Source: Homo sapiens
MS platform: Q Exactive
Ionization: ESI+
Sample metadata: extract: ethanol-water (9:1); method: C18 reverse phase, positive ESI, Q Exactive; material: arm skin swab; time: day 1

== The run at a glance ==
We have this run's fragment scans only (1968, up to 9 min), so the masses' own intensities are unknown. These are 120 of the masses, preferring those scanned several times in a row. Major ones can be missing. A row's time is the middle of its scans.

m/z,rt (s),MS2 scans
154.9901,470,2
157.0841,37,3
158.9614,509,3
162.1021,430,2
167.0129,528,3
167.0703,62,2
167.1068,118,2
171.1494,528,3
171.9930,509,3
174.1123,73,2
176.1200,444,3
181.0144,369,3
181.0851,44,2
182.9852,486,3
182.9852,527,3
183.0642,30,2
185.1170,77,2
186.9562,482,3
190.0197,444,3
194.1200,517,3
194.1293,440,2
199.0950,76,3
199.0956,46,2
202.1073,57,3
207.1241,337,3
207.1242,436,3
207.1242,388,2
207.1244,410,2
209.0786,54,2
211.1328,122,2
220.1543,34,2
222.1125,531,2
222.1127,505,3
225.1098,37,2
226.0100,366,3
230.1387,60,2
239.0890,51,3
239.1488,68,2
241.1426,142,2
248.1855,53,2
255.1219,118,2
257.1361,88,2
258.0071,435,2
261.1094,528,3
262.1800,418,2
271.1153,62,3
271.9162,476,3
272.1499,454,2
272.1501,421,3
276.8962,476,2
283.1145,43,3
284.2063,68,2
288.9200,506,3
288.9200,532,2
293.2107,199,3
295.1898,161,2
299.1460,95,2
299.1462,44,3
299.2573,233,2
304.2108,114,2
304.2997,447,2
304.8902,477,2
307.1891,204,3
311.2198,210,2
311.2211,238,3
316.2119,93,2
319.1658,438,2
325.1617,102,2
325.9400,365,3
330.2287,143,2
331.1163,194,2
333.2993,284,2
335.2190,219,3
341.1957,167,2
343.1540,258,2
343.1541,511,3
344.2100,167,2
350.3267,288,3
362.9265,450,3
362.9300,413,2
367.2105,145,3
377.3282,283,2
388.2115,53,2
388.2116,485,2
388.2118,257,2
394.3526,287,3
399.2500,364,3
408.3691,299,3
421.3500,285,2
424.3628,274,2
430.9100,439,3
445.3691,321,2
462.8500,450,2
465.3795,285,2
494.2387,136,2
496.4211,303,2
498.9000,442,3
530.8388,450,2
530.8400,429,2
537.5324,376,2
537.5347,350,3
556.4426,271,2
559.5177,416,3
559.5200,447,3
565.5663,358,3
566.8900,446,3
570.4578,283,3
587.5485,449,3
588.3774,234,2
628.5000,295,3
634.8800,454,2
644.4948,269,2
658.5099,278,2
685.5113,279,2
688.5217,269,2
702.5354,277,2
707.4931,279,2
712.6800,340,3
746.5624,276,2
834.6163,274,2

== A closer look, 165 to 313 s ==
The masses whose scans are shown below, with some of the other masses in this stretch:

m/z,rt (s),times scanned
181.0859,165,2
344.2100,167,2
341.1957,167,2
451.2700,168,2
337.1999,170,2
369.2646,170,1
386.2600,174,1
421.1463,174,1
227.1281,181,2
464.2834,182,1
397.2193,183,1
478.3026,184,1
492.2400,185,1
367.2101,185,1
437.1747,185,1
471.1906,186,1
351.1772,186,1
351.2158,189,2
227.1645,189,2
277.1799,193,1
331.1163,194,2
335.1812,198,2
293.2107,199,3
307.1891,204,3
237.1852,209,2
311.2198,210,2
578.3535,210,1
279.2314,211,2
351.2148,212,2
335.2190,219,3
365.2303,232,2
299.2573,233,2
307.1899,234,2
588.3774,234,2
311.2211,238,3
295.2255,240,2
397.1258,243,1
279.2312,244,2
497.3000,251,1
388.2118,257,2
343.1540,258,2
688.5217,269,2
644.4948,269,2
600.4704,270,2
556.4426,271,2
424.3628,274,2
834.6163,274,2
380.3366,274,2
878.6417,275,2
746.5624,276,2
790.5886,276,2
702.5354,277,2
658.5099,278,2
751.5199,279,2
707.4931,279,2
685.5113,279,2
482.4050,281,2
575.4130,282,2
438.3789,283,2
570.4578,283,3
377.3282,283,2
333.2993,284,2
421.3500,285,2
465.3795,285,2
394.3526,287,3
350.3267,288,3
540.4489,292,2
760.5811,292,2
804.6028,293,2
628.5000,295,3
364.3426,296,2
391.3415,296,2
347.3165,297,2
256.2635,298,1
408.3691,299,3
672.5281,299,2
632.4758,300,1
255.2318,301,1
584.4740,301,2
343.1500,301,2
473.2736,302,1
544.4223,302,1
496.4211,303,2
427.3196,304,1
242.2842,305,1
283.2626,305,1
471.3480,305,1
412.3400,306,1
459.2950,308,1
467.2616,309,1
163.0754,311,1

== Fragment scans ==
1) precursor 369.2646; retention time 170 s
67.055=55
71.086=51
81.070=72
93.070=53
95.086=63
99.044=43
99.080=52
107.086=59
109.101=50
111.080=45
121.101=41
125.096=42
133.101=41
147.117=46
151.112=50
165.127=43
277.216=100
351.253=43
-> Ion formula probably C21H37O5+.
Assigned peaks: 67.055 = C5H7+; 71.086 = C5H11+; 81.070 = C6H9+; 93.070 = C7H9+; 95.086 = C7H11+; 99.044 = C5H7O2+; 99.080 = C6H11O+; 107.086 = C8H11+; 109.101 = C8H13+; 111.080 = C7H11O+; 121.101 = C9H13+; 125.096 = C8H13O+; 133.101 = C10H13+; 147.117 = C11H15+; 151.112 = C10H15O+; 165.127 = C11H17O+; 277.216 = C18H29O2+; 351.253 = C21H35O4+

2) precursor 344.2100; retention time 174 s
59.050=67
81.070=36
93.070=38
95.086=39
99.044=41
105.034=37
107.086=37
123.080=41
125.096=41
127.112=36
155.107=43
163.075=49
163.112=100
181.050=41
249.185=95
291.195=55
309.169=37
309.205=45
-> Low-mass fragments fit 163.112 C11H15O+, 125.096 C8H13O+, 107.086 C8H11+, 99.044 C5H7O2+, 95.086 C7H11+, 93.070 C7H9+, 81.070 C6H9+, 59.050 C3H7O+. Candidate ion formulas, none certain: C16H31N3O3P+, score 0.10.

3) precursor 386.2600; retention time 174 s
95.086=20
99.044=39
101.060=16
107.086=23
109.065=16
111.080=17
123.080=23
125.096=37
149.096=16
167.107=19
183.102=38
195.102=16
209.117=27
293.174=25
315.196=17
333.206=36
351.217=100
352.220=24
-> Low-mass fragments fit 149.096 C10H13O+, 125.096 C8H13O+, 123.080 C8H11O+, 111.080 C7H11O+, 109.065 C7H9O+, 107.086 C8H11+, 101.060 C5H9O2+, 99.044 C5H7O2+, 95.086 C7H11+.

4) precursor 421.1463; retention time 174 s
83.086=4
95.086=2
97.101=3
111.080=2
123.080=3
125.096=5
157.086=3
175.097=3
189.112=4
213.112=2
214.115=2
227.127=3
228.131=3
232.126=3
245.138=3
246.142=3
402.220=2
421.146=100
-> Ion C19H26NaO9+, likely [M+Na]+ of C19H26O9; structure open. This ion alone may not settle the call.
Assigned peaks: 83.086 = C6H11+; 95.086 = C7H11+; 97.101 = C7H13+; 111.080 = C7H11O+; 123.080 = C8H11O+; 125.096 = C8H13O+; 157.086 = C8H13O3+; 175.097 = C8H15O4+; 189.112 = C9H17O4+; 213.112 = C11H17O4+; 227.127 = C12H19O4+; 232.126 = C18H16+•; 245.138 = C12H21O5+; 421.146 = C19H26NaO9+ precursor

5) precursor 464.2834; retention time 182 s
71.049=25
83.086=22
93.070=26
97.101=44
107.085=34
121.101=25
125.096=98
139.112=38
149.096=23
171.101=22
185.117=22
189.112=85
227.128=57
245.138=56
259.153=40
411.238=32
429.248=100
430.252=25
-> Ion formula probably C22H42NO9+.
Assigned peaks: 71.049 = C4H7O+; 83.086 = C6H11+; 93.070 = C7H9+; 97.101 = C7H13+; 107.085 = C8H11+; 121.101 = C9H13+; 125.096 = C8H13O+; 139.112 = C9H15O+; 149.096 = C10H13O+; 171.101 = C9H15O3+; 185.117 = C10H17O3+; 189.112 = C9H17O4+; 227.128 = C12H19O4+; 245.138 = C12H21O5+; 259.153 = C13H23O5+; 411.238 = C22H35O7+; 429.248 = C22H37O8+

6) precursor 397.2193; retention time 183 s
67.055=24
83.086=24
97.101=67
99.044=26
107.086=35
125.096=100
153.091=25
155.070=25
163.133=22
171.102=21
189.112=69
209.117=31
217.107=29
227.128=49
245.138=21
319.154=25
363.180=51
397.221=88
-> Ion formula probably C16H33N2O9+. Possibly formed in the source.
Assigned peaks: 67.055 = C5H7+; 83.086 = C6H11+; 97.101 = C7H13+; 99.044 = C5H7O2+; 107.086 = C8H11+; 125.096 = C8H13O+; 153.091 = C9H13O2+; 155.070 = C8H11O3+; 163.133 = C8H19O3+; 171.102 = C9H15O3+; 189.112 = C9H17O4+; 209.117 = C12H17O3+; 217.107 = C10H17O5+; 245.138 = C12H21O5+; 397.221 = C16H33N2O9+ precursor

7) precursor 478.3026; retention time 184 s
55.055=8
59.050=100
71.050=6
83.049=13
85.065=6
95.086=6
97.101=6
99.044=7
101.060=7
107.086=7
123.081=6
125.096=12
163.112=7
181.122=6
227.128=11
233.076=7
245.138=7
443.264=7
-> Ion C23H44NO9+, likely [M+NH4]+ of C23H40O9; structure open.
Assigned peaks: 55.055 = C4H7+; 59.050 = C3H7O+; 71.050 = C4H7O+; 83.049 = C5H7O+; 85.065 = C5H9O+; 95.086 = C7H11+; 97.101 = C7H13+; 99.044 = C5H7O2+; 101.060 = C5H9O2+; 107.086 = C8H11+; 123.081 = C8H11O+; 125.096 = C8H13O+; 163.112 = C11H15O+; 181.122 = C11H17O2+; 227.128 = C12H19O4+; 245.138 = C12H21O5+; 443.264 = C23H39O8+

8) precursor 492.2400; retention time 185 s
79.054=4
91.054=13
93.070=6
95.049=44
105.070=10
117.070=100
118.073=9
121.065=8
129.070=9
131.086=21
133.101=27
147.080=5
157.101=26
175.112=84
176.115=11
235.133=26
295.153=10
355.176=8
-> Low-mass fragments fit 157.101 C12H13+, 133.101 C10H13+, 131.086 C10H11+, 129.070 C10H9+, 117.070 C9H9+, 105.070 C8H9+, 95.049 C6H7O+, 93.070 C7H9+, 91.054 C7H7+.

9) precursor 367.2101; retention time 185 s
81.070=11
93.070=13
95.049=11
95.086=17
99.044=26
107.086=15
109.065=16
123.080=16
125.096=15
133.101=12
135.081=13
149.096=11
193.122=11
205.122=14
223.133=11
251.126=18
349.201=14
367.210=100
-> Ion formula probably C18H32NaO6+.
Assigned peaks: 81.070 = C6H9+; 93.070 = C7H9+; 95.049 = C6H7O+; 95.086 = C7H11+; 99.044 = C5H7O2+; 107.086 = C8H11+; 109.065 = C7H9O+; 123.080 = C8H11O+; 125.096 = C8H13O+; 133.101 = C10H13+; 135.081 = C9H11O+; 149.096 = C10H13O+; 193.122 = C12H17O2+; 223.133 = C13H19O3+; 251.126 = C12H20NaO4+; 367.210 = C18H32NaO6+ precursor

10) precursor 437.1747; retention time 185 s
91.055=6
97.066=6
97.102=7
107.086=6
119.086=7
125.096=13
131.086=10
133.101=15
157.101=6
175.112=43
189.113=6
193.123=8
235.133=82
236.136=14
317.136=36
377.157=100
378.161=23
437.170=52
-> Low-mass fragments fit 157.101 C12H13+, 133.101 C10H13+, 131.086 C10H11+, 125.096 C8H13O+, 119.086 C9H11+, 107.086 C8H11+. Candidate ion formulas, none certain: C17H29N2O11+, score 0.11.

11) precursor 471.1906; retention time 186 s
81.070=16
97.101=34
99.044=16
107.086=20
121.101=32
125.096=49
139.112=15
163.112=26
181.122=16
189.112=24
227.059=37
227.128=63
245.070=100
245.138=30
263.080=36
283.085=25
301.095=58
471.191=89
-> Low-mass fragments fit 139.112 C9H15O+, 125.096 C8H13O+, 121.101 C9H13+, 107.086 C8H11+, 99.044 C5H7O2+, 97.101 C7H13+, 81.070 C6H9+. Candidate ion formulas, none certain: C28H27N2O5+, score 0.15.

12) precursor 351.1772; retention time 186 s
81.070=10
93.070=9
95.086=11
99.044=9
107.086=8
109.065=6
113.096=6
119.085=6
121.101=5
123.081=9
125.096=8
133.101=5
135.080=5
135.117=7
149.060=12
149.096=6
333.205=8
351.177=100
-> Ion formula probably C17H28NaO6+. This ion alone may not settle the call.
Assigned peaks: 81.070 = C6H9+; 93.070 = C7H9+; 95.086 = C7H11+; 99.044 = C5H7O2+; 107.086 = C8H11+; 109.065 = C7H9O+; 113.096 = C7H13O+; 119.085 = C9H11+; 121.101 = C9H13+; 123.081 = C8H11O+; 125.096 = C8H13O+; 133.101 = C10H13+; 135.080 = C9H11O+; 135.117 = C10H15+; 149.060 = C9H9O2+; 149.096 = C10H13O+; 351.177 = C17H28NaO6+ precursor

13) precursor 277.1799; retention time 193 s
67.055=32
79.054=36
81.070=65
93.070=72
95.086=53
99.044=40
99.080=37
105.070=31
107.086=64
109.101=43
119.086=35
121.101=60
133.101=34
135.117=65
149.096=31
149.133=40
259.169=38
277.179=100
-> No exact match. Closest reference: FA 18:3;O2 ([M+H-H2O]+ 293.2111), shifted by -16.0313 (-CH4). Ion formula C17H25O3+. Treat the relationship as a lead only.
Assigned peaks: 67.055 = C5H7+; 79.054 = C6H7+; 81.070 = C6H9+; 93.070 = C7H9+; 95.086 = C7H11+; 105.070 = C8H9+; 107.086 = C8H11+; 109.101 = C8H13+; 119.086 = C9H11+; 121.101 = C9H13+; 133.101 = C10H13+; 135.117 = C10H15+; 149.096 = C10H13O+; 259.169 = C17H23O2+; 277.179 = C17H25O3+ precursor

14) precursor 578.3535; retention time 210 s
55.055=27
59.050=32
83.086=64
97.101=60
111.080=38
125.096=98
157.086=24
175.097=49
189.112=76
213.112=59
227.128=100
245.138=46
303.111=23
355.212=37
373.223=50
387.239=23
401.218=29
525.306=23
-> Ion formula C28H52NO11+; adduct and structure open.
Assigned peaks: 55.055 = C4H7+; 59.050 = C3H7O+; 83.086 = C6H11+; 97.101 = C7H13+; 111.080 = C7H11O+; 125.096 = C8H13O+; 157.086 = C8H13O3+; 175.097 = C8H15O4+; 189.112 = C9H17O4+; 213.112 = C11H17O4+; 227.128 = C12H19O4+; 245.138 = C12H21O5+; 303.111 = C16H17NO5+•; 355.212 = C19H31O6+; 373.223 = C19H33O7+; 387.239 = C20H35O7+; 401.218 = C20H33O8+; 525.306 = C28H45O9+

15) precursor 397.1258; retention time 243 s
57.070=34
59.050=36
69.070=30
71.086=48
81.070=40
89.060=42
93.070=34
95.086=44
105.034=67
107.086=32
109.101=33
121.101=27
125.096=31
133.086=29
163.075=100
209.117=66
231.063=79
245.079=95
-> Ion formula C20H22NaO7+; adduct and structure open. This ion alone may not settle the call.
Assigned peaks: 57.070 = C4H9+; 59.050 = C3H7O+; 69.070 = C5H9+; 71.086 = C5H11+; 81.070 = C6H9+; 89.060 = C4H9O2+; 93.070 = C7H9+; 95.086 = C7H11+; 105.034 = C7H5O+; 107.086 = C8H11+; 109.101 = C8H13+; 121.101 = C9H13+; 125.096 = C8H13O+; 133.086 = C6H13O3+; 163.075 = C10H11O2+; 209.117 = C12H17O3+; 231.063 = C11H12NaO4+; 245.079 = C12H14NaO4+

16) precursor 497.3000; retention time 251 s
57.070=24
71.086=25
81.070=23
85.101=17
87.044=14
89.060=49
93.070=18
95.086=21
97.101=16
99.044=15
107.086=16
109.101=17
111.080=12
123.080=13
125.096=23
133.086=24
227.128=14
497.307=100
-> Low-mass fragments fit 133.086 C6H13O3+, 111.080 C7H11O+, 109.101 C8H13+, 107.086 C8H11+, 99.044 C5H7O2+, 97.101 C7H13+, 95.086 C7H11+, 93.070 C7H9+, 89.060 C4H9O2+, 87.044 C4H7O2+, 85.101 C6H13+, 81.070 C6H9+, 71.086 C5H11+, 57.070 C4H9+. Commonly read as 133.086 (polyethylene glycol unit), 89.060 (polyethylene glycol unit), though other structures fit. Candidate ion formulas, none certain: C27H46O6P+, score 0.12.

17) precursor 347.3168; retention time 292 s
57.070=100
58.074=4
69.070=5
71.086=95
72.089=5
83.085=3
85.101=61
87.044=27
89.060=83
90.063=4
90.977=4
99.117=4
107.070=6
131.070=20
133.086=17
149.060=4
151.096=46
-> Tentatively 2-[2-(2-tetradecoxyethoxy)ethoxy]ethanol, CCCCCCCCCCCCCCOCCOCCOCCO or a related isomer (C20H42O4, [M+H]+). Likely class: Organooxygen compounds.
Assigned peaks: 57.070 = C4H9+; 69.070 = C5H9+; 71.086 = C5H11+; 85.101 = C6H13+; 87.044 = C4H7O2+; 107.070 = C4H11O3+; 131.070 = C6H11O3+; 151.096 = C6H15O4+

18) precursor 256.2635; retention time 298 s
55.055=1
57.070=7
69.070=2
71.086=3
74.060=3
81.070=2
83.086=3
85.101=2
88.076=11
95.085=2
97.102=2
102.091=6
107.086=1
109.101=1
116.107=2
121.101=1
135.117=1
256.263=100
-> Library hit: Palmitamide; C16H33NO; [M+H]+; CCCCCCCCCCCCCCCC(N)=O. Shorthand FA 16:0 amide. The spectrum does not place double bonds or branches.
Assigned peaks: 55.055 = C4H7+; 57.070 = C4H9+; 69.070 = C5H9+; 71.086 = C5H11+; 74.060 = C3H8NO+; 81.070 = C6H9+; 83.086 = C6H11+; 85.101 = C6H13+; 88.076 = C4H10NO+; 95.085 = C7H11+; 97.102 = C7H13+; 102.091 = C5H12NO+; 116.107 = C6H14NO+; 256.263 = C16H34NO+ precursor

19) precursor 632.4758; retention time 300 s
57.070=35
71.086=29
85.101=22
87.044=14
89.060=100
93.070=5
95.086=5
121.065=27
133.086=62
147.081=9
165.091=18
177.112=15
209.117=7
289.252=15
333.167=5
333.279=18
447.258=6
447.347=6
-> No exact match. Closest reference: Nonoxynol-9, CCCCCCCCCc1ccc(OCCOCCOCCOCCOCCOCCOCCOCCOCCO)cc1 ([M+NH4]+ 634.4525), shifted by -1.9793 (+CH2 -O). Formula C34H62O9, [M+NH4]+. The link is tentative.
Assigned peaks: 57.070 = C4H9+; 71.086 = C5H11+; 85.101 = C6H13+; 87.044 = C4H7O2+; 93.070 = C7H9+; 121.065 = C8H9O+; 147.081 = C10H11O+; 165.091 = C10H13O2+; 209.117 = C12H17O3+; 289.252 = C20H33O+; 333.279 = C22H37O2+

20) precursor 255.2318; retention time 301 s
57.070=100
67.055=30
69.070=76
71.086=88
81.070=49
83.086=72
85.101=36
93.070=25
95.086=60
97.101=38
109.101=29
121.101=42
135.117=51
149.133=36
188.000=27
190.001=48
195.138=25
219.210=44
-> Ion formula C16H31O2+; adduct and structure open. Likely class: Fatty Acyls.
Assigned peaks: 57.070 = C4H9+; 67.055 = C5H7+; 69.070 = C5H9+; 71.086 = C5H11+; 81.070 = C6H9+; 83.086 = C6H11+; 85.101 = C6H13+; 93.070 = C7H9+; 95.086 = C7H11+; 97.101 = C7H13+; 109.101 = C8H13+; 121.101 = C9H13+; 135.117 = C10H15+; 219.210 = C16H27+

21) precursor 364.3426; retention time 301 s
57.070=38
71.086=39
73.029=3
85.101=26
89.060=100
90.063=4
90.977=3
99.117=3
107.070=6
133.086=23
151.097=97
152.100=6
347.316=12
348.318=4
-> Appears at about the same time as scan 17, and the two masses fit one molecule, C20H42O4, as [M+H]+ there and [M+NH4]+ here. The ion is then C20H46NO4+.
Possible structures for C20H42O4 [M+NH4]+ (probability): 2-[2-(2-tetradecoxyethoxy)ethoxy]ethanol, CCCCCCCCCCCCCCOCCOCCOCCO: 0.44; not listed: 0.56
Assigned peaks: 57.070 = C4H9+; 71.086 = C5H11+; 85.101 = C6H13+; 107.070 = C4H11O3+; 151.097 = C6H15O4+; 347.316 = C20H43O4+

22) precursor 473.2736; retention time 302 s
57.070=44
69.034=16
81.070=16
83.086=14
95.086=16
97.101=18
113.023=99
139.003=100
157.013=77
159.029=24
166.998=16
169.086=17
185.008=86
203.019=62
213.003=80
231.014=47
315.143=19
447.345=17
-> Ion C24H41O9+, likely [M+H]+ of C24H40O9; structure open. Likely class: Carboxylic acids and derivatives.
Possible structures for C24H40O9 [M+H]+ (probability): tetrabutyl oxolane-2,3,4,5-tetracarboxylate, CCCCOC(=O)C1OC(C(=O)OCCCC)C(C(=O)OCCCC)C1C(=O)OCCCC: 0.07; tetrakis(2-methylpropyl) oxolane-2,3,4,5-tetracarboxylate, CC(C)COC(=O)C1OC(C(=O)OCC(C)C)C(C(=O)OCC(C)C)C1C(=O)OCC(C)C: 0.03; not listed: 0.90
Assigned peaks: 57.070 = C4H9+; 69.034 = C4H5O+; 81.070 = C6H9+; 83.086 = C6H11+; 95.086 = C7H11+; 97.101 = C7H13+; 113.023 = C5H5O3+; 157.013 = C6H5O5+; 159.029 = C6H7O5+; 169.086 = C9H13O3+; 185.008 = C7H5O6+; 203.019 = C7H7O7+; 213.003 = C8H5O7+; 231.014 = C8H7O8+; 315.143 = C15H23O7+

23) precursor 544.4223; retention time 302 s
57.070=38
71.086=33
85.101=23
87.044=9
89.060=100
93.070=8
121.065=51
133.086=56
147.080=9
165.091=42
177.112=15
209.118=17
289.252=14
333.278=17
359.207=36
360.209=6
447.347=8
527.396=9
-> Ion C30H58NO7+, likely [M+NH4]+ of C30H54O7; structure open. Likely class: Benzene and substituted derivatives.
Assigned peaks: 57.070 = C4H9+; 71.086 = C5H11+; 85.101 = C6H13+; 87.044 = C4H7O2+; 93.070 = C7H9+; 121.065 = C8H9O+; 147.080 = C10H11O+; 165.091 = C10H13O2+; 209.118 = C12H17O3+; 289.252 = C20H33O+; 359.207 = C18H31O7+; 447.347 = C28H47O4+; 527.396 = C30H55O7+

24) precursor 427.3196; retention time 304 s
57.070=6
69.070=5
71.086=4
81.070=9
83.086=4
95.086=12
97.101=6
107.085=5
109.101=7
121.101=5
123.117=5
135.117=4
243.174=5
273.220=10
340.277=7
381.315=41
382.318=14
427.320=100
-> Ion C28H43O3+, likely [M+H]+ of C28H42O3; structure open.
Possible structures for C28H42O3 [M+H]+ (probability): CC1(C)CCCC2(C)C1CCC1(C)C3CCC4(C)CCC(C(=O)O)CC4C3=CC(=O)C12: 0.31; not listed: 0.69
Assigned peaks: 57.070 = C4H9+; 69.070 = C5H9+; 71.086 = C5H11+; 81.070 = C6H9+; 83.086 = C6H11+; 95.086 = C7H11+; 97.101 = C7H13+; 107.085 = C8H11+; 109.101 = C8H13+; 121.101 = C9H13+; 123.117 = C9H15+; 135.117 = C10H15+; 243.174 = C17H23O+; 273.220 = C19H29O+; 340.277 = C24H36O+•; 381.315 = C27H41O+; 427.320 = C28H43O3+ precursor

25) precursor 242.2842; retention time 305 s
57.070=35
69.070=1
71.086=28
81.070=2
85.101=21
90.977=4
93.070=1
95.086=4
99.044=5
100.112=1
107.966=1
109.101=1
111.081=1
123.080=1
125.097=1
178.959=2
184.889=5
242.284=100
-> Ion formula C16H36N+; adduct and structure open. Likely class: Organonitrogen compounds.
Assigned peaks: 57.070 = C4H9+; 71.086 = C5H11+; 85.101 = C6H13+; 242.284 = C16H36N+ precursor

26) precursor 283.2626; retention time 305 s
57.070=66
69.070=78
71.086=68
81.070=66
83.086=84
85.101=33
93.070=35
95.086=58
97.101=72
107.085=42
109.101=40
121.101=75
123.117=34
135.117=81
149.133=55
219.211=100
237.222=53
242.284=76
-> Level 3: C18H34O2 | [M+H]+ | FA 18:1 or isomer. Compound class: fatty acid.
Assigned peaks: 57.070 = C4H9+; 69.070 = C5H9+; 71.086 = C5H11+; 81.070 = C6H9+; 83.086 = C6H11+; 85.101 = C6H13+; 93.070 = C7H9+; 95.086 = C7H11+; 97.101 = C7H13+; 107.085 = C8H11+; 109.101 = C8H13+; 121.101 = C9H13+; 123.117 = C9H15+; 135.117 = C10H15+; 149.133 = C11H17+; 219.211 = C16H27+

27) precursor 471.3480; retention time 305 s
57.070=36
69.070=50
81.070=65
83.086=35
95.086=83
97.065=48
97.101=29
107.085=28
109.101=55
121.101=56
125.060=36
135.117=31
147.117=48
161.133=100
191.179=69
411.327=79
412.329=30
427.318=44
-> Ion formula C30H47O4+; adduct and structure open. Likely class: Prenol lipids.
Assigned peaks: 57.070 = C4H9+; 69.070 = C5H9+; 81.070 = C6H9+; 83.086 = C6H11+; 95.086 = C7H11+; 97.065 = C6H9O+; 97.101 = C7H13+; 107.085 = C8H11+; 109.101 = C8H13+; 121.101 = C9H13+; 125.060 = C7H9O2+; 135.117 = C10H15+; 147.117 = C11H15+; 161.133 = C12H17+; 191.179 = C14H23+; 411.327 = C28H43O2+

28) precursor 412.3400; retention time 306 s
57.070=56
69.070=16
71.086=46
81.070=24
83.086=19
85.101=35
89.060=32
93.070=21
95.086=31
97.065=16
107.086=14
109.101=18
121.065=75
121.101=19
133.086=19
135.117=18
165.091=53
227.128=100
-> Ion C24H46NO4+, likely [M+NH4]+ of C24H42O4; structure open.
Possible structures for C24H42O4 [M+NH4]+ (probability): 2-[2-(2-dodecoxyethoxy)ethoxy]ethoxybenzene, CCCCCCCCCCCCOCCOCCOCCOc1ccccc1: 0.16; not listed: 0.84
Assigned peaks: 57.070 = C4H9+; 69.070 = C5H9+; 71.086 = C5H11+; 81.070 = C6H9+; 83.086 = C6H11+; 85.101 = C6H13+; 93.070 = C7H9+; 95.086 = C7H11+; 97.065 = C6H9O+; 107.086 = C8H11+; 109.101 = C8H13+; 121.065 = C8H9O+; 121.101 = C9H13+; 135.117 = C10H15+; 165.091 = C10H13O2+; 227.128 = C12H19O4+

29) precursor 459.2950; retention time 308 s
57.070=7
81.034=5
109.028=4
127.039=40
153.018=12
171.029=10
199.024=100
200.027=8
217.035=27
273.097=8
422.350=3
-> Ion C24H43O8+, likely [M+H]+ of C24H42O8; structure open.
Possible structures for C24H42O8 [M+H]+ (probability): tetrabutyl butane-1,2,3,4-tetracarboxylate, CCCCOC(=O)CC(C(=O)OCCCC)C(CC(=O)OCCCC)C(=O)OCCCC: 0.37; tetrakis(2-methylpropyl) butane-1,2,3,4-tetracarboxylate, CC(C)COC(=O)CC(C(=O)OCC(C)C)C(CC(=O)OCC(C)C)C(=O)OCC(C)C: 0.13; tetrabutan-2-yl butane-1,2,3,4-tetracarboxylate, CCC(C)OC(=O)CC(C(=O)OC(C)CC)C(CC(=O)OC(C)CC)C(=O)OC(C)CC: 0.04; tetratert-butyl butane-1,2,3,4-tetracarboxylate, CC(C)(C)OC(=O)CC(C(=O)OC(C)(C)C)C(CC(=O)OC(C)(C)C)C(=O)OC(C)(C)C: 0.03; not listed: 0.43
Assigned peaks: 57.070 = C4H9+; 81.034 = C5H5O+; 127.039 = C6H7O3+; 153.018 = C7H5O4+; 171.029 = C7H7O5+; 199.024 = C8H7O6+; 217.035 = C8H9O7+; 273.097 = C12H17O7+

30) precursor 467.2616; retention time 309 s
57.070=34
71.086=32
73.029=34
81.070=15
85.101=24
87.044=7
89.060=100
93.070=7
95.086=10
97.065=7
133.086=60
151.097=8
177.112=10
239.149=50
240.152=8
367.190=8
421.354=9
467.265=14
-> Ion C23H40NaO8+, likely [M+Na]+ of C23H40O8; structure open. This ion alone may not settle the call.
Assigned peaks: 57.070 = C4H9+; 71.086 = C5H11+; 73.029 = C3H5O2+; 81.070 = C6H9+; 85.101 = C6H13+; 87.044 = C4H7O2+; 89.060 = C4H9O2+; 93.070 = C7H9+; 95.086 = C7H11+; 97.065 = C6H9O+; 133.086 = C6H13O3+; 151.097 = C6H15O4+; 177.112 = C8H17O4+; 239.149 = C10H23O6+; 467.265 = C23H40NaO8+ precursor

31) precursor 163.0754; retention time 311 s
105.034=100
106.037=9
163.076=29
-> Ion formula C10H11O2+; adduct and structure open.
Possible structures for C10H10O2 [M+H]+ (probability): Benzoylacetone, CC(=O)CC(=O)c1ccccc1: 0.48; Allyl benzoate, C=CCOC(=O)c1ccccc1: 0.10; not listed: 0.42
Assigned peaks: 105.034 = C7H5O+; 163.076 = C10H11O2+ precursor

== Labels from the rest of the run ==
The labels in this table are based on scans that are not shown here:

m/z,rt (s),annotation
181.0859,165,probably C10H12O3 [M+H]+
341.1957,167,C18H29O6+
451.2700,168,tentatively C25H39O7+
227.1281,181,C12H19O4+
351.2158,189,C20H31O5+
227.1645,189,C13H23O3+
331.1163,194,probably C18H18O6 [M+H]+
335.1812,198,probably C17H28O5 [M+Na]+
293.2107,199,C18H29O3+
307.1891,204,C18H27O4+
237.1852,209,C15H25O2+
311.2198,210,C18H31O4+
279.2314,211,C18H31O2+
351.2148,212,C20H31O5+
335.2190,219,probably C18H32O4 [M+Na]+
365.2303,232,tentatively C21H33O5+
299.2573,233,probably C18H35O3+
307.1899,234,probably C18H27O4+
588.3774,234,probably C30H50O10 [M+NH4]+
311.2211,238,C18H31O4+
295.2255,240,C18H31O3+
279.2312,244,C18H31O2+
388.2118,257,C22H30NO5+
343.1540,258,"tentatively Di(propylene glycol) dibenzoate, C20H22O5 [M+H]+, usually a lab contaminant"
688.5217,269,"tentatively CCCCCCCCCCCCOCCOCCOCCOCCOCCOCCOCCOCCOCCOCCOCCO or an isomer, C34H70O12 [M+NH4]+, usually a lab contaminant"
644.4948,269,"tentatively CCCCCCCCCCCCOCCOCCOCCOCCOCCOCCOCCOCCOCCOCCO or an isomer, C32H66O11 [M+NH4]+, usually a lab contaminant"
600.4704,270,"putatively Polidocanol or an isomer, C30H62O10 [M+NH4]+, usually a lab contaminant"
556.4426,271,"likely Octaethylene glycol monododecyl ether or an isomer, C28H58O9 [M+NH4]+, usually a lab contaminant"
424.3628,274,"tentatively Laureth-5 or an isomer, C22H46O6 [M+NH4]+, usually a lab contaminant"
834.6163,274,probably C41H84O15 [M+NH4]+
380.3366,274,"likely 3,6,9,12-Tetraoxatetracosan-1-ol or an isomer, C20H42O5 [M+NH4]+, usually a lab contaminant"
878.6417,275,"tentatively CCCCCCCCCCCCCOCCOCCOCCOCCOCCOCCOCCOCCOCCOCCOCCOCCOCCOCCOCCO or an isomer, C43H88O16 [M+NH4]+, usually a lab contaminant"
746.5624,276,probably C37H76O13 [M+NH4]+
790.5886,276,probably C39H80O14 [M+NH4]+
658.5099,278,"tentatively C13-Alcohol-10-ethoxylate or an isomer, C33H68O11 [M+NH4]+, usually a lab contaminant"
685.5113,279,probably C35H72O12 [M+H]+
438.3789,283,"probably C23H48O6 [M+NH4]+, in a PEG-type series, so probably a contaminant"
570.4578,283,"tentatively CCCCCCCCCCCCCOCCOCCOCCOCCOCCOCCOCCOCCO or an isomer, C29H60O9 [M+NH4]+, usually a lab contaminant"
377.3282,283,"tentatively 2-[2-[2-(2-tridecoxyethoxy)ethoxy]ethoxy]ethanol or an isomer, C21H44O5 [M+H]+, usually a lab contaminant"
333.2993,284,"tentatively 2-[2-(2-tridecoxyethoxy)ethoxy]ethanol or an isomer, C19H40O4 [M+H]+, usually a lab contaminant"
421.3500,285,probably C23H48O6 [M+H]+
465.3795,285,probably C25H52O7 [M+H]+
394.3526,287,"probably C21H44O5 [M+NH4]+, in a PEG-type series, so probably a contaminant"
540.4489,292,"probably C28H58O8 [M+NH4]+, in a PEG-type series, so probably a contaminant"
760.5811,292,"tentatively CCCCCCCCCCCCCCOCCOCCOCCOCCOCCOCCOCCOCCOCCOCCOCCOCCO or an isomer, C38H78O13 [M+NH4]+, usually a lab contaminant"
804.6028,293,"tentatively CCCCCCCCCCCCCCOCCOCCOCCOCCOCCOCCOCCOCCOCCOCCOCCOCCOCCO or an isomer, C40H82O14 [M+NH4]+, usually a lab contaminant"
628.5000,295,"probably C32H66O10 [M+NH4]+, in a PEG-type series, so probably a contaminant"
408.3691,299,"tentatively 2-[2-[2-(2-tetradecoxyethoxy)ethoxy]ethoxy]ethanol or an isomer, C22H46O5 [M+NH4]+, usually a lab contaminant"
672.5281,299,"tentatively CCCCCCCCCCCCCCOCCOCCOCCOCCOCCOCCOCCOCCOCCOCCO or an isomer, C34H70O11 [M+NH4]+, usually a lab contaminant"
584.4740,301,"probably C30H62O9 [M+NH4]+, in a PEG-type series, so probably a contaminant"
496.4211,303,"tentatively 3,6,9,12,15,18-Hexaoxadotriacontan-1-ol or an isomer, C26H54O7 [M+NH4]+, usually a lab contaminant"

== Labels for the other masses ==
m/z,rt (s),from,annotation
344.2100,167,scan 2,unknown
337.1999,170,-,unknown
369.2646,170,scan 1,tentatively C21H37O5+
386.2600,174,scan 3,unknown
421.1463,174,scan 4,probably C19H26O9 [M+Na]+
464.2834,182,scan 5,tentatively C22H42NO9+
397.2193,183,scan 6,tentatively C16H33N2O9+
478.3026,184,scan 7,probably C23H40O9 [M+NH4]+
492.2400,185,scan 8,unknown
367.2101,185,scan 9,tentatively C18H32NaO6+
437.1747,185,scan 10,unknown
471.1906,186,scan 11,unknown
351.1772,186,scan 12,tentatively C17H28NaO6+
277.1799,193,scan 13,C17H25O3+
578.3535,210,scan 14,C28H52NO11+
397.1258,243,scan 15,probably C20H22NaO7+
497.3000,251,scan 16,unknown
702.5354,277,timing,probably [M+NH4]+ of the molecule that gives 685.5113 (C35H72O12)
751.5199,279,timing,probably [M+Na]+ of the molecule that gives 746.5624 (C37H76O13)
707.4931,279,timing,probably [M+Na]+ of the molecule that gives 685.5113 (C35H72O12)
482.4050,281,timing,probably [M+NH4]+ of the molecule that gives 465.3795 (C25H52O7)
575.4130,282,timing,"probably [M+Na]+ of the molecule that gives 570.4578 (tentatively CCCCCCCCCCCCCOCCOCCOCCOCCOCCOCCOCCOCCO or an isomer), usually a lab contaminant"
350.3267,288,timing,"probably [M+NH4]+ of the molecule that gives 333.2993 (tentatively 2-[2-(2-tridecoxyethoxy)ethoxy]ethanol or an isomer), usually a lab contaminant"
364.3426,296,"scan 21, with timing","probably [M+NH4]+ of the molecule that gives 347.3165 (tentatively 2-[2-(2-tetradecoxyethoxy)ethoxy]ethanol or an isomer), usually a lab contaminant"
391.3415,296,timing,"probably [M+H]+ of the molecule that gives 408.3691 (C22H46O5), usually a lab contaminant"
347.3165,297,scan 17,"tentatively 2-[2-(2-tetradecoxyethoxy)ethoxy]ethanol or an isomer, C20H42O4 [M+H]+, usually a lab contaminant"
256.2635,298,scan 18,"putatively Palmitamide or an isomer, C16H33NO [M+H]+, usually a lab contaminant"
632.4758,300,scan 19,"probably C34H62O9 [M+NH4]+, in a PEG-type series, so probably a contaminant"
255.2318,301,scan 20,C16H31O2+
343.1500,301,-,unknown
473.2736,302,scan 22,probably C24H40O9 [M+H]+
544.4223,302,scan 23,"probably C30H54O7 [M+NH4]+, in a PEG-type series, so probably a contaminant"
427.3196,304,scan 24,probably C28H42O3 [M+H]+
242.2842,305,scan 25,C16H36N+
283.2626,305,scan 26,"tentatively FA 18:1 or an isomer, C18H34O2 [M+H]+"
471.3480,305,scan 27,C30H47O4+
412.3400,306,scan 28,probably C24H42O4 [M+NH4]+
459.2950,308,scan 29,probably C24H42O8 [M+H]+
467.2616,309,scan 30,probably C23H40O8 [M+Na]+
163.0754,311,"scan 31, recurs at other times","C10H11O2+ (perhaps background, or a peak's tail)"

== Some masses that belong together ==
- At 276 s, 2 masses probably come from one molecule, C37H76O13: 746.5624 [M+NH4]+ and 751.5199 [M+Na]+.
- At 279 s, 3 masses probably come from one molecule, C35H72O12: 685.5113 [M+H]+, 707.4931 [M+Na]+ and 702.5354 [M+NH4]+.
- At 283 s, 2 masses probably come from one molecule, tentatively CCCCCCCCCCCCCOCCOCCOCCOCCOCCOCCOCCOCCO or an isomer (C29H60O9), usually a lab contaminant: 570.4578 [M+NH4]+ and 575.4130 [M+Na]+.
- At 284 s, 2 masses probably come from one molecule, tentatively 2-[2-(2-tridecoxyethoxy)ethoxy]ethanol or an isomer (C19H40O4), usually a lab contaminant: 333.2993 [M+H]+ and 350.3267 [M+NH4]+.
- At 285 s, 2 masses probably come from one molecule, C25H52O7: 465.3795 [M+H]+ and 482.4050 [M+NH4]+.
- At 297 s, 2 masses probably come from one molecule, tentatively 2-[2-(2-tetradecoxyethoxy)ethoxy]ethanol or an isomer (C20H42O4), usually a lab contaminant: 347.3165 [M+H]+ and 364.3426 [M+NH4]+.
- At 299 s, 2 masses probably come from one molecule, tentatively 2-[2-[2-(2-tetradecoxyethoxy)ethoxy]ethoxy]ethanol or an isomer (C22H46O5), usually a lab contaminant: 408.3691 [M+NH4]+ and 391.3415 [M+H]+.